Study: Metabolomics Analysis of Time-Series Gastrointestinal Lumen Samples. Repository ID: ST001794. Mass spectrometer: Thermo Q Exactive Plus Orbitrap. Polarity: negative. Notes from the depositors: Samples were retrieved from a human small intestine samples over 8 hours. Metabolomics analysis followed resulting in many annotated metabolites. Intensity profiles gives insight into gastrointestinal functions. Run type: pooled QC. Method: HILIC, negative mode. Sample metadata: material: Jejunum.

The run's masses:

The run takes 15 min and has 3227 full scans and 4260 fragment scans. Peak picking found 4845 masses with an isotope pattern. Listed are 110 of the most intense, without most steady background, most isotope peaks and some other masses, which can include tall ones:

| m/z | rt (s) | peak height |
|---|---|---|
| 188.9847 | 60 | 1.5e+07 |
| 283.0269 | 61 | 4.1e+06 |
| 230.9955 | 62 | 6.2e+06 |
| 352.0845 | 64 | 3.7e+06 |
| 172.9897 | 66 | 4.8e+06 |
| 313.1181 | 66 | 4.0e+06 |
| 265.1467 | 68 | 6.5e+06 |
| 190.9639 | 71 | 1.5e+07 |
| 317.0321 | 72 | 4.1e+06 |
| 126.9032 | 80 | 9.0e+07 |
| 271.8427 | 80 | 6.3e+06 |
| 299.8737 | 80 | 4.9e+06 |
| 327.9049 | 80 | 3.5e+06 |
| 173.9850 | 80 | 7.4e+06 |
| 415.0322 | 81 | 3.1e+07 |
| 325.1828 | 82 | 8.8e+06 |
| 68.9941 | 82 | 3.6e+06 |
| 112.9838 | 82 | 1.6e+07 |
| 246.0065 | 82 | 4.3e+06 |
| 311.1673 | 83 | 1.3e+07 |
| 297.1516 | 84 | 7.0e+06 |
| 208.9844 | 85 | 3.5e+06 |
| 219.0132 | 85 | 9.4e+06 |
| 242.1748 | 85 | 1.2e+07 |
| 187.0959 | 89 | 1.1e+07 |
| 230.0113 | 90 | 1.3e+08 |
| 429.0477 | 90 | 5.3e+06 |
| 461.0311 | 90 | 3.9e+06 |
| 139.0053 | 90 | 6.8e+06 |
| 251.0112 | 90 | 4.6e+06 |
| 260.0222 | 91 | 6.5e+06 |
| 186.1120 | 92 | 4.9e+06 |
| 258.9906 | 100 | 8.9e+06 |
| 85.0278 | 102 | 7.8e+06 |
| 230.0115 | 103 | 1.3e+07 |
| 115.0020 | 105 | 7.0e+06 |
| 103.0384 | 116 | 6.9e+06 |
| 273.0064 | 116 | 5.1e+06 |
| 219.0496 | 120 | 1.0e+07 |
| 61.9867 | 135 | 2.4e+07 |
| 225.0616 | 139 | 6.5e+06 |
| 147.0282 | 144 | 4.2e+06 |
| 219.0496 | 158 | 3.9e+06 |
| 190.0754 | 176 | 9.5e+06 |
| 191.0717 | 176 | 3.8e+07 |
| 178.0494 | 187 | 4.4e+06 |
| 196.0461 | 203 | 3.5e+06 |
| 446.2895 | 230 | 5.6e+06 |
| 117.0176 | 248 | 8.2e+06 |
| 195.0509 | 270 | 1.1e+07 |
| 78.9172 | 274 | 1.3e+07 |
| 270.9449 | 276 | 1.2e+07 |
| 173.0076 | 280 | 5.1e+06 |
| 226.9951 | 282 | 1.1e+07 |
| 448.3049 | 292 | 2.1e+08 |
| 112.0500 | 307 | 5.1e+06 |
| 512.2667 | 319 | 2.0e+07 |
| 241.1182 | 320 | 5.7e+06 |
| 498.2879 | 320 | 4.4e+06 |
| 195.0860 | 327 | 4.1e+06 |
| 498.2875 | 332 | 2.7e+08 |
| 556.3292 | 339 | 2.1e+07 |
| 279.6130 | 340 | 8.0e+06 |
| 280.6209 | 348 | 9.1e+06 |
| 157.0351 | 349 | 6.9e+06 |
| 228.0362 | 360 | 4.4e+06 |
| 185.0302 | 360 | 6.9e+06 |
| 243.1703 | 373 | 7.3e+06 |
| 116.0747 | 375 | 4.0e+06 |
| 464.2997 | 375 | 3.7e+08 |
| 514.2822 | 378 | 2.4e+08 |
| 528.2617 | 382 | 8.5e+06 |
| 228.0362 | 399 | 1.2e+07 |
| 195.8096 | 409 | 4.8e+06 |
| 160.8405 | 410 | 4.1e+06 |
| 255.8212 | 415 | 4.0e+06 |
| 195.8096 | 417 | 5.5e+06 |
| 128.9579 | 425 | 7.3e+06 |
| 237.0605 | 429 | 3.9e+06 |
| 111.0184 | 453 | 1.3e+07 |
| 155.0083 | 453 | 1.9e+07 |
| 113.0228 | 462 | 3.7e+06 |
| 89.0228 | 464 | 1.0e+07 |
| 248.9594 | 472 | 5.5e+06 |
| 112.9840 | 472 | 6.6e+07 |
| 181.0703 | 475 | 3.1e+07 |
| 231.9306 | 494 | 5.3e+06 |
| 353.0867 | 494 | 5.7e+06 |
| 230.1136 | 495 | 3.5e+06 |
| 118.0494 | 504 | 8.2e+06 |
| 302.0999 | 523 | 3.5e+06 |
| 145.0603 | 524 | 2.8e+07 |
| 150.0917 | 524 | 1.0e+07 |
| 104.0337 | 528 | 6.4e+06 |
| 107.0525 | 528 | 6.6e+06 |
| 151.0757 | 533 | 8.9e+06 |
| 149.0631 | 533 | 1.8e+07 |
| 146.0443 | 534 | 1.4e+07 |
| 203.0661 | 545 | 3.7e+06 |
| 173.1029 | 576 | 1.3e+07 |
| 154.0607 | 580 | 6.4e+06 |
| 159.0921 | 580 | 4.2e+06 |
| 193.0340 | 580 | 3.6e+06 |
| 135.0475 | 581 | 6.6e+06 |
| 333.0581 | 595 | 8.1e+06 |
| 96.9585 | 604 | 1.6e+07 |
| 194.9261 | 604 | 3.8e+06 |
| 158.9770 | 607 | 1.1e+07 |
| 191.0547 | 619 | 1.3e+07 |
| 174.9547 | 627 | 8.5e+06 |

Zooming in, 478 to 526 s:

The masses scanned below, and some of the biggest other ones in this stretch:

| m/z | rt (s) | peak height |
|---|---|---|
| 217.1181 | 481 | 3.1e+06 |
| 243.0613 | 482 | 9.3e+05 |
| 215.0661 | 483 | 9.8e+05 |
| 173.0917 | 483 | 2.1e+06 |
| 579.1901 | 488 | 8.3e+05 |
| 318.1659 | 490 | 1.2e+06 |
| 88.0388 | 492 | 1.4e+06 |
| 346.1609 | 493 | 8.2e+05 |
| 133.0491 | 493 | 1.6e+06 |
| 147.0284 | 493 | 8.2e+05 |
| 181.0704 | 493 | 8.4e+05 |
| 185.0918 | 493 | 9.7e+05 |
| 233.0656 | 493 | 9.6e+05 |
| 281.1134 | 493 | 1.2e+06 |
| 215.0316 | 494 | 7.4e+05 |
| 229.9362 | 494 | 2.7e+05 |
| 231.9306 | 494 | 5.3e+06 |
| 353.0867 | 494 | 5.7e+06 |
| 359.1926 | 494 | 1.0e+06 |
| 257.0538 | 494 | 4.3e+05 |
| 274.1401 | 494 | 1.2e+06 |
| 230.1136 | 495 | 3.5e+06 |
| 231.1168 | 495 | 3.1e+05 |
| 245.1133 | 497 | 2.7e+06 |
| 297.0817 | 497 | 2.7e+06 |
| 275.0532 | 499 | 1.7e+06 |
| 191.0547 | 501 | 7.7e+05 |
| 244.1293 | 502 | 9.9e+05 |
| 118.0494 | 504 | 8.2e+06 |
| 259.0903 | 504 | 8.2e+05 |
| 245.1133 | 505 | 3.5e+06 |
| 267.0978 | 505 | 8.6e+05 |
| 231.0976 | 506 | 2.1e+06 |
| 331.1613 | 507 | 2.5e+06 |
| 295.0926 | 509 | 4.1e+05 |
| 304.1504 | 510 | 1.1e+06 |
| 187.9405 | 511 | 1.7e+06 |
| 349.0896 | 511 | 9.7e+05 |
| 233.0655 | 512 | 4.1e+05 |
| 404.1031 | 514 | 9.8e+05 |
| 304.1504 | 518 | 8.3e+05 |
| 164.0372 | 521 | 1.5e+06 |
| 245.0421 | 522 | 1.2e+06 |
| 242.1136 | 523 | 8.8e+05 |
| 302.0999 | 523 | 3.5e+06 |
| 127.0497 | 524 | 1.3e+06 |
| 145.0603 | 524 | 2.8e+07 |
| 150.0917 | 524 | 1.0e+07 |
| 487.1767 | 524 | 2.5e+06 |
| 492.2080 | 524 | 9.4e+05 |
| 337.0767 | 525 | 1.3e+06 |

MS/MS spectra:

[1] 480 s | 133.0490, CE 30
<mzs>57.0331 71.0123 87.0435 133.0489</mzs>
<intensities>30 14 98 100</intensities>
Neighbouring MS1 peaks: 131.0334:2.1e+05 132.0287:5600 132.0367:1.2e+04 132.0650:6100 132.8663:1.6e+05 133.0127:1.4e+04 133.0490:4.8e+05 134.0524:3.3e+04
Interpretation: Composition C5H9O4-; not identified further. Estimated probability 0.92.
Peaks:
  m/z 57.0331 C3H5O- loss of C2H4O3
  m/z 71.0123 C3H3O2- loss of C2H6O2
  m/z 87.0435 C4H7O2- loss of CH2O2
  m/z 133.0489 C5H9O4- (precursor)

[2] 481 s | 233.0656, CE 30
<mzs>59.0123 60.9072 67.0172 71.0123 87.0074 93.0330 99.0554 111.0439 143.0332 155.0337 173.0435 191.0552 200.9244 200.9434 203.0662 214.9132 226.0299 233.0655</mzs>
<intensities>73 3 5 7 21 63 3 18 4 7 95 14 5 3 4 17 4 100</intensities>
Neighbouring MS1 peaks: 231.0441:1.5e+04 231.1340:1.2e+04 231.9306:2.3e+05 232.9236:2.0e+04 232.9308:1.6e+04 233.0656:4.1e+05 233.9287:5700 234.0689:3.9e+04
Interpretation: Composition C9H13O7-; not identified further. Estimated probability 1.00. Likely class: Organooxygen compounds.
Peaks:
  m/z 59.0123 C2H3O2-
  m/z 67.0172 C4H3O-
  m/z 71.0123 C3H3O2-
  m/z 87.0074 C3H3O3-
  m/z 93.0330 C6H5O-
  m/z 111.0439 C6H7O2-
  m/z 143.0332 C6H7O4- loss of C3H6O3
  m/z 155.0337 C7H7O4- loss of C2H6O3
  m/z 173.0435 C7H9O5- loss of C2H4O2
  m/z 191.0552 C7H11O6- loss of C2H2O
  m/z 233.0655 C9H13O7- (precursor)

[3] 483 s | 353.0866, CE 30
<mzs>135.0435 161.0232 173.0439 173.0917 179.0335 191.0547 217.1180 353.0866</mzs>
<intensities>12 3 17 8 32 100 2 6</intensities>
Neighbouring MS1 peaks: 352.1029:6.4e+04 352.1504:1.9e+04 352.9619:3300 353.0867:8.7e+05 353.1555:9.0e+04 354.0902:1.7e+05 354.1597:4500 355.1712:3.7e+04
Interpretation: Neutral formula C16H18O9 ([M-H]-); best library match Chlorogenic Acid, SMILES O=C(C=Cc1ccc(O)c(O)c1)OC1CC(O)(C(=O)O)CC(O)C1O. No standard was run, so an isomer is possible. Belongs to Organooxygen compounds.
Peaks:
  m/z 135.0435 C8H7O2-
  m/z 161.0232 C9H5O3-
  m/z 173.0439 C7H9O5-
  m/z 179.0335 C9H7O4- caffeate
  m/z 191.0547 C7H11O6- quinate
  m/z 353.0866 C16H17O9- (precursor)

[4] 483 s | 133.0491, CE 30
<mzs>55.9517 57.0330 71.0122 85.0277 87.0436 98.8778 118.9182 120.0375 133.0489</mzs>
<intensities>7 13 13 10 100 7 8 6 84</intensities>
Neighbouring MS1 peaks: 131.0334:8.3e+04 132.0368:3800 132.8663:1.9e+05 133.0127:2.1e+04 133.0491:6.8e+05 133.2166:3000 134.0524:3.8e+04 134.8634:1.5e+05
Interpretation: Composition C5H9O4-; not identified further. Estimated probability 0.92.
Peaks:
  m/z 57.0330 C3H5O- loss of C2H4O3
  m/z 71.0122 C3H3O2- loss of C2H6O2
  m/z 85.0277 C4H5O2- loss of CH4O2
  m/z 87.0436 C4H7O2- loss of CH2O2
  m/z 133.0489 C5H9O4- (precursor)

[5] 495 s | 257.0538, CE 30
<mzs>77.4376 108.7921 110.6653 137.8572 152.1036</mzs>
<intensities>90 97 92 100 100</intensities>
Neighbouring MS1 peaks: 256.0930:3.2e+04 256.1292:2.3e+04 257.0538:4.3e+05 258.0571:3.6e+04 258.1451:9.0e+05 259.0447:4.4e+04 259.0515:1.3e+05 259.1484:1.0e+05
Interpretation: Composition C7H14ClN2O6-; not identified further. Another ion of the same compound would help confirm this. Some main peaks are unassigned, so the spectrum may be mixed.

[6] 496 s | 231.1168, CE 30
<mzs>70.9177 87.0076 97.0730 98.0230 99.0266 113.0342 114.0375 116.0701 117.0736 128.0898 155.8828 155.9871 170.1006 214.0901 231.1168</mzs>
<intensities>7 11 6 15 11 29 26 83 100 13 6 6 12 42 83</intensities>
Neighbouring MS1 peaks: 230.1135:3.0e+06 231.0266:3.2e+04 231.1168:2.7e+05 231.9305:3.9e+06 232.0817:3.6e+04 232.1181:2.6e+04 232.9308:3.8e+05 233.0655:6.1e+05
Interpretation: Composition C9H16N3O4-; not identified further. The selected precursor is its M+1 isotope peak.

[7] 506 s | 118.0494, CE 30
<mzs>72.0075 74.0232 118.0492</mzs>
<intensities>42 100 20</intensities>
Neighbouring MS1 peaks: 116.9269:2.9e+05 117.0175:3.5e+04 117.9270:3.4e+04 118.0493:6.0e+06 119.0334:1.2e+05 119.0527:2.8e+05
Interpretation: C4H8NO3-; most likely C4H9NO3 as [M-H]-. No structure assigned. Estimated probability 0.91.
Structure candidates for C4H9NO3 [M-H]-, most likely first:
  threonine, CC(O)C(N)C(=O)O: 10%
  2,3-dihydroxybutanamide, CC(O)C(O)C(N)=O: 8%
  O-methylserine, COCC(N)C(=O)O: 5%
  none of these: 77%
Peaks:
  m/z 72.0075 C2H2NO2- loss of C2H6O
  m/z 74.0232 C2H4NO2- loss of C2H4O
  m/z 118.0492 C4H8NO3- (precursor)

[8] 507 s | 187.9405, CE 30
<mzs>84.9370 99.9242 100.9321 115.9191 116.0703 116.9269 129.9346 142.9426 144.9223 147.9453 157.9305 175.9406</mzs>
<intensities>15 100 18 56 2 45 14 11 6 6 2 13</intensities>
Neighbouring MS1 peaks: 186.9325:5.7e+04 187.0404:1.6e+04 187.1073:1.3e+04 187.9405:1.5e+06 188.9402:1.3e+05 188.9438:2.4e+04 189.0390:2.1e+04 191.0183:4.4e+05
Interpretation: Reads as inorganic or metal-containing ion. Estimated probability 0.80.

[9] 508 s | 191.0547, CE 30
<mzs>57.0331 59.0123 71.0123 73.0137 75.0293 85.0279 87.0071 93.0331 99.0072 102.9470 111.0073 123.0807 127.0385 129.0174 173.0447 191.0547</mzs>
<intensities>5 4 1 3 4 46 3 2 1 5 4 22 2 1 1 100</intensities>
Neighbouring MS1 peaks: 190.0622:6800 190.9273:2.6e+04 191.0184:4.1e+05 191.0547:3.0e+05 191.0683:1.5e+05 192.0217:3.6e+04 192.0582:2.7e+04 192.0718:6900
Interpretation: [M-H]- of C7H12O6, probably Quinic acid, O=C(O)C1(O)CC(O)C(O)C(O)C1. Estimated probability 0.72. Likely class: Organooxygen compounds. The spectrum may be mixed.
Structure candidates for C7H12O6 [M-H]-, most likely first:
  Quinic acid, O=C(O)C1(O)CC(O)C(O)C(O)C1: 72%
  3,4,6-trihydroxy-6-methyloxane-2-carboxylic acid, CC1(O)CC(O)C(O)C(C(=O)O)O1: 14%
  none of these: 14%
Peaks:
  m/z 57.0331 C3H5O-
  m/z 59.0123 C2H3O2- acetate or sugar cross-ring ion
  m/z 85.0279 C4H5O2-
  m/z 87.0071 C3H3O3-
  m/z 93.0331 C6H5O-
  m/z 111.0073 C5H3O3-
  m/z 127.0385 C6H7O3- loss of CH2O2 + H2O
  m/z 191.0547 C7H11O6- (precursor)

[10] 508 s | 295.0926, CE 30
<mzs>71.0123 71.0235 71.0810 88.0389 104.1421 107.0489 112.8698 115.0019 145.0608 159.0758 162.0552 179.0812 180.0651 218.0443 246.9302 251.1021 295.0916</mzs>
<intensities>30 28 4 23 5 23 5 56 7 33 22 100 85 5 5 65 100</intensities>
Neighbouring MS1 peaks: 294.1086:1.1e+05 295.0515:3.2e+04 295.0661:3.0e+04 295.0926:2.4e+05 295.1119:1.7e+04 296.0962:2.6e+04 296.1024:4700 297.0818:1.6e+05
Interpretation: [M-H]- of C13H16N2O6; probably Tyrosyl-Aspartate, NC(Cc1ccc(O)cc1)C(=O)NC(CC(=O)O)C(=O)O or a near isomer. Estimated probability 0.75. Likely class: Carboxylic acids and derivatives.
Peaks:
  m/z 71.0123 C3H3O2-
  m/z 71.0235 C2H3N2O-
  m/z 88.0389 C3H6NO2-
  m/z 107.0489 C7H7O-
  m/z 115.0019 C4H3O4-
  m/z 145.0608 C5H9N2O3-
  m/z 159.0758 C6H11N2O3-
  m/z 162.0552 C9H8NO2-
  m/z 179.0812 C9H11N2O2-
  m/z 180.0651 C9H10NO3-
  m/z 218.0443 C11H8NO4- loss of C2H7NO2
  m/z 251.1021 C12H15N2O4- loss of CO2
  m/z 295.0916 C13H15N2O6- (precursor)

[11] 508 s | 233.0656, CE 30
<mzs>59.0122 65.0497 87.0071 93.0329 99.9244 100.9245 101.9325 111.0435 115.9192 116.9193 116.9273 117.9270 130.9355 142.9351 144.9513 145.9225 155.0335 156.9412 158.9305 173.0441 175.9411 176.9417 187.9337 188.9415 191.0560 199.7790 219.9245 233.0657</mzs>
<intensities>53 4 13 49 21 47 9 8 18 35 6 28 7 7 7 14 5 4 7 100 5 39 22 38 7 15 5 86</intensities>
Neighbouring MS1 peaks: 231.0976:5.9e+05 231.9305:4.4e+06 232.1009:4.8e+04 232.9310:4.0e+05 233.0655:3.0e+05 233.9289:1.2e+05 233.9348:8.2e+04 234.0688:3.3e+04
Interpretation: Composition C9H13O7-; not identified further. The spectrum may be mixed.

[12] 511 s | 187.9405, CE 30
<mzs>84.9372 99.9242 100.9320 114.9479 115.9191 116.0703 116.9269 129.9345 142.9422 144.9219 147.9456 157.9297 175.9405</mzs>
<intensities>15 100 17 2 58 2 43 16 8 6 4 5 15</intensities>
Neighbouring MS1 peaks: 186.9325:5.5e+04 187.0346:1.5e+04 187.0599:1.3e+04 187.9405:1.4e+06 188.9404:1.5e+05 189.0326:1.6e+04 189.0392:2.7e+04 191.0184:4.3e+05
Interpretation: Reads as inorganic or metal-containing ion. Estimated probability 0.80.

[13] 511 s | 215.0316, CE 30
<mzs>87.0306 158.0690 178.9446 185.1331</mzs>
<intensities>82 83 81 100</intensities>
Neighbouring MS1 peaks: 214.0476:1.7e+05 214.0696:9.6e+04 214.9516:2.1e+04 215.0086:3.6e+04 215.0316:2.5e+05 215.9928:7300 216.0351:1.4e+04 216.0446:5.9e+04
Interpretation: Tentative composition C5H12O7P-.

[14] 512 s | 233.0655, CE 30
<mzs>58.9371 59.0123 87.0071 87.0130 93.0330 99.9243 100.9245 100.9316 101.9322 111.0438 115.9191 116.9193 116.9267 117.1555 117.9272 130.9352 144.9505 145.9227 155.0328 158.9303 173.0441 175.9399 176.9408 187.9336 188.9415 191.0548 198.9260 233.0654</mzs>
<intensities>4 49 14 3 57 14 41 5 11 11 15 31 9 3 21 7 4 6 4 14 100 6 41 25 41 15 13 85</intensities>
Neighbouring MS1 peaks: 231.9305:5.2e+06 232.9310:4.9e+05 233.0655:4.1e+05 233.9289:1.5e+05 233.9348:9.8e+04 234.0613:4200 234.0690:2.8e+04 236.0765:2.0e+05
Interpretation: Composition C9H13O7-; not identified further. The spectrum may be mixed.

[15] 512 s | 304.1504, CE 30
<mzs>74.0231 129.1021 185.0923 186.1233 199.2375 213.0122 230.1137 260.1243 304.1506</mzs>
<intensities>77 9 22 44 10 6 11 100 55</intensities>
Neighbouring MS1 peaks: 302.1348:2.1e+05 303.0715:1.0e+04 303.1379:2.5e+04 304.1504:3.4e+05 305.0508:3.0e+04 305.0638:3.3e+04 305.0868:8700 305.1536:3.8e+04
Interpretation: Composition C12H22N3O6-; not identified further. Estimated probability 1.00. Likely class: Carboxylic acids and derivatives.
Peaks:
  m/z 74.0231 C2H4NO2-
  m/z 129.1021 C6H13N2O-
  m/z 185.0923 C8H13N2O3-
  m/z 186.1233 C8H16N3O2-
  m/z 304.1506 C12H22N3O6- (precursor)

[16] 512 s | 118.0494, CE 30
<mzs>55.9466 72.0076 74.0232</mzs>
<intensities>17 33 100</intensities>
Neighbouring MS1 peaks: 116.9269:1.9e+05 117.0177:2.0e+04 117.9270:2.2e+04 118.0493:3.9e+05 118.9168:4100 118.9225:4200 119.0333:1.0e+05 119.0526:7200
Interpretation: C4H8NO3-; most likely C4H9NO3 as [M-H]-. No structure assigned. This scan alone may not settle the call. Estimated probability 0.84.
Structure candidates for C4H9NO3 [M-H]-, most likely first:
  threonine, CC(O)C(N)C(=O)O: 8%
  2,3-dihydroxybutanamide, CC(O)C(O)C(N)=O: 7%
  O-methylserine, COCC(N)C(=O)O: 4%
  none of these: 81%
Peaks:
  m/z 72.0076 C2H2NO2- loss of C2H6O
  m/z 74.0232 C2H4NO2- loss of C2H4O

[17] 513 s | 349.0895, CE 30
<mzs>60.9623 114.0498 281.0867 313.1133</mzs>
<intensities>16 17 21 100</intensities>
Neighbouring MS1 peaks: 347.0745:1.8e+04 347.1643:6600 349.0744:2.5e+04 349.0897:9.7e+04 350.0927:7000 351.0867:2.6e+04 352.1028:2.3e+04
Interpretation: C11H22ClO10-; most likely C11H22O10 as [M+Cl]-. No structure assigned. Another ion of the same compound would help confirm this. Estimated probability 0.86.
Peaks:
  m/z 281.0867 C10H17O9-
  m/z 313.1133 C11H21O10- loss of HCl

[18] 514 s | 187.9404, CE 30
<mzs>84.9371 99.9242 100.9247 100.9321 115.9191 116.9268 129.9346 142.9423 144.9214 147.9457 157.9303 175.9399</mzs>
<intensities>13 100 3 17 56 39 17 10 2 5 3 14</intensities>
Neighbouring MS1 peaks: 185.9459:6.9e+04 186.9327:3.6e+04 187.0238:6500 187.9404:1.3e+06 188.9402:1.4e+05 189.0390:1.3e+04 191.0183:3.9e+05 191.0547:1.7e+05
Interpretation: Reads as inorganic or metal-containing ion. Estimated probability 0.80.

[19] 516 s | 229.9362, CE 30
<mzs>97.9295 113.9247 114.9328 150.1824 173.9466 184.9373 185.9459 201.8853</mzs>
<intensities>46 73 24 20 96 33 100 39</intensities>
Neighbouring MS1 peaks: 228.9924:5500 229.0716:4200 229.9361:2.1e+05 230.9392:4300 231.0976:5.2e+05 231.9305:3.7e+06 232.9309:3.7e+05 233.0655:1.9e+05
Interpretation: Reads as inorganic or metal-containing ion. Estimated probability 0.80.

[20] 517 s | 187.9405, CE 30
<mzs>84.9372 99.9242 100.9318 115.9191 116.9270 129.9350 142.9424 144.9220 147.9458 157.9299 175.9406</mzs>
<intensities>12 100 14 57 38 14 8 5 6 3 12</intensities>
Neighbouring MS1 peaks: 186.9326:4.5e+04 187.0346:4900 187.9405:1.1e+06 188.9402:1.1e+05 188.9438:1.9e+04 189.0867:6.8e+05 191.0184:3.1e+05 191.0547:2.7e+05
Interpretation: Reads as inorganic or metal-containing ion. Estimated probability 0.80.

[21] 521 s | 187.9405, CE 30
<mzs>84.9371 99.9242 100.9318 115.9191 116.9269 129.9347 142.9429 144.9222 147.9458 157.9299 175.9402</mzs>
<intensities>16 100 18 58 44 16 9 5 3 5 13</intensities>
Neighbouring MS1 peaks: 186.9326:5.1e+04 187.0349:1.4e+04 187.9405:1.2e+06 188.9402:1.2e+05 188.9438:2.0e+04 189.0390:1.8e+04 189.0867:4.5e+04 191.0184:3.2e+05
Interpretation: Reads as inorganic or metal-containing ion. Estimated probability 0.80.

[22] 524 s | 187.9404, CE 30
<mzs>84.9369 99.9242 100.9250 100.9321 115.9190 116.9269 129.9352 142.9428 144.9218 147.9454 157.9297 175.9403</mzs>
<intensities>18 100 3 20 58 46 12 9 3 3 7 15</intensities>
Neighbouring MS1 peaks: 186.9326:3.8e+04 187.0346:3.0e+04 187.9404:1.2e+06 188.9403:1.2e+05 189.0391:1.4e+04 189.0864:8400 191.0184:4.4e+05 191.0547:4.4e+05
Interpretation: Reads as inorganic or metal-containing ion. Estimated probability 0.80.

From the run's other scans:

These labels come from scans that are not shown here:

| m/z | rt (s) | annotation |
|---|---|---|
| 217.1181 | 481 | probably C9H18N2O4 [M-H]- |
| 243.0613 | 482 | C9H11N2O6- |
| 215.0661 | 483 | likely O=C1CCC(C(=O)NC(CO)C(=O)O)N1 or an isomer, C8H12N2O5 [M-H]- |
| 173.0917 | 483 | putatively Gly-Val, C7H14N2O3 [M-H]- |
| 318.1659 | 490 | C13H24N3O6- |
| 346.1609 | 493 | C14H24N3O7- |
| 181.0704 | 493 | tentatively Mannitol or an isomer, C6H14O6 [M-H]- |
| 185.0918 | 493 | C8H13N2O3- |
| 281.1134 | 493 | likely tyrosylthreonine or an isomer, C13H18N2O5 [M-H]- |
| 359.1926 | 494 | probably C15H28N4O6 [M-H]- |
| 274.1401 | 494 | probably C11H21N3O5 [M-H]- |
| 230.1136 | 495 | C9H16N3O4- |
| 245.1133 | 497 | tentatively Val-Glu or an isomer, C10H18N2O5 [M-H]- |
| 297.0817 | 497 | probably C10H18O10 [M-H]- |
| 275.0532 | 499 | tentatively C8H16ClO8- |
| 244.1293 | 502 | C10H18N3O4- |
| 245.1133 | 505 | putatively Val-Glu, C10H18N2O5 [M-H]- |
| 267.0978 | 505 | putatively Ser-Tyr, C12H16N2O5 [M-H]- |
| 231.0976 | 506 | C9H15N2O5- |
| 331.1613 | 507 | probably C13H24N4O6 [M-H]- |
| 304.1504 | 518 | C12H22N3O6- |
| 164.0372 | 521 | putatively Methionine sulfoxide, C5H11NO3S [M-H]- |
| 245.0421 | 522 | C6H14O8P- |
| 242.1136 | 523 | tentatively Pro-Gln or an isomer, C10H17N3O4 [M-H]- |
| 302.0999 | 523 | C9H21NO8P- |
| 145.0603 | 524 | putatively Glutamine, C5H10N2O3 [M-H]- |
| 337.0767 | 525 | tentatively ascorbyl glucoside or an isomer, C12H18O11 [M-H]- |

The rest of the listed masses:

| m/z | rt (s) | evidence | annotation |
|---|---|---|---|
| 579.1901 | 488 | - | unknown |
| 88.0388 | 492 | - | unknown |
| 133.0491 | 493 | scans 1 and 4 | C5H9O4- |
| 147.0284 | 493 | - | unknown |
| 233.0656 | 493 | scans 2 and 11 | C9H13O7- |
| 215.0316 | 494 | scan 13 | tentatively C5H12O7P- |
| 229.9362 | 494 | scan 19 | probably an inorganic or metal-containing ion |
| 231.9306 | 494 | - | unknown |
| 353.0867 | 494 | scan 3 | putatively Chlorogenic Acid, C16H18O9 [M-H]- |
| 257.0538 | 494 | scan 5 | probably C7H14ClN2O6- (the spectrum may be mixed) |
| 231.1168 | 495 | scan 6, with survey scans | probably an isotope peak of 230.1136 |
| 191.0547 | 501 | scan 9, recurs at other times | likely Quinic acid, C7H12O6 [M-H]- (the spectrum may be mixed) (perhaps background, or a peak's tail) |
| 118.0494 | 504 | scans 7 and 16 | probably C4H9NO3 [M-H]- |
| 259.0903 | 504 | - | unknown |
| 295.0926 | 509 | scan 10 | likely Tyrosyl-Aspartate or an isomer, C13H16N2O6 [M-H]- |
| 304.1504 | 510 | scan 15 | C12H22N3O6- |
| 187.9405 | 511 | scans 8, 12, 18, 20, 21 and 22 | probably an inorganic or metal-containing ion |
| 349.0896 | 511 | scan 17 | probably C11H22O10 [M+Cl]- |
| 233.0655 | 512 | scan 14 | probably C9H13O7- (the spectrum may be mixed) |
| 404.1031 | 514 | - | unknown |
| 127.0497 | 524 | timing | probably [M-H-H2O]- of the molecule that gives 145.0603 (putatively Glutamine) |
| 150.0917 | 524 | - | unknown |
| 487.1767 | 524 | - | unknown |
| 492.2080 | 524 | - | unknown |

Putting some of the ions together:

- At 524 s, 2 masses probably come from one molecule, putatively Glutamine (C5H10N2O3): 145.0603 [M-H]- and 127.0497 [M-H-H2O]-.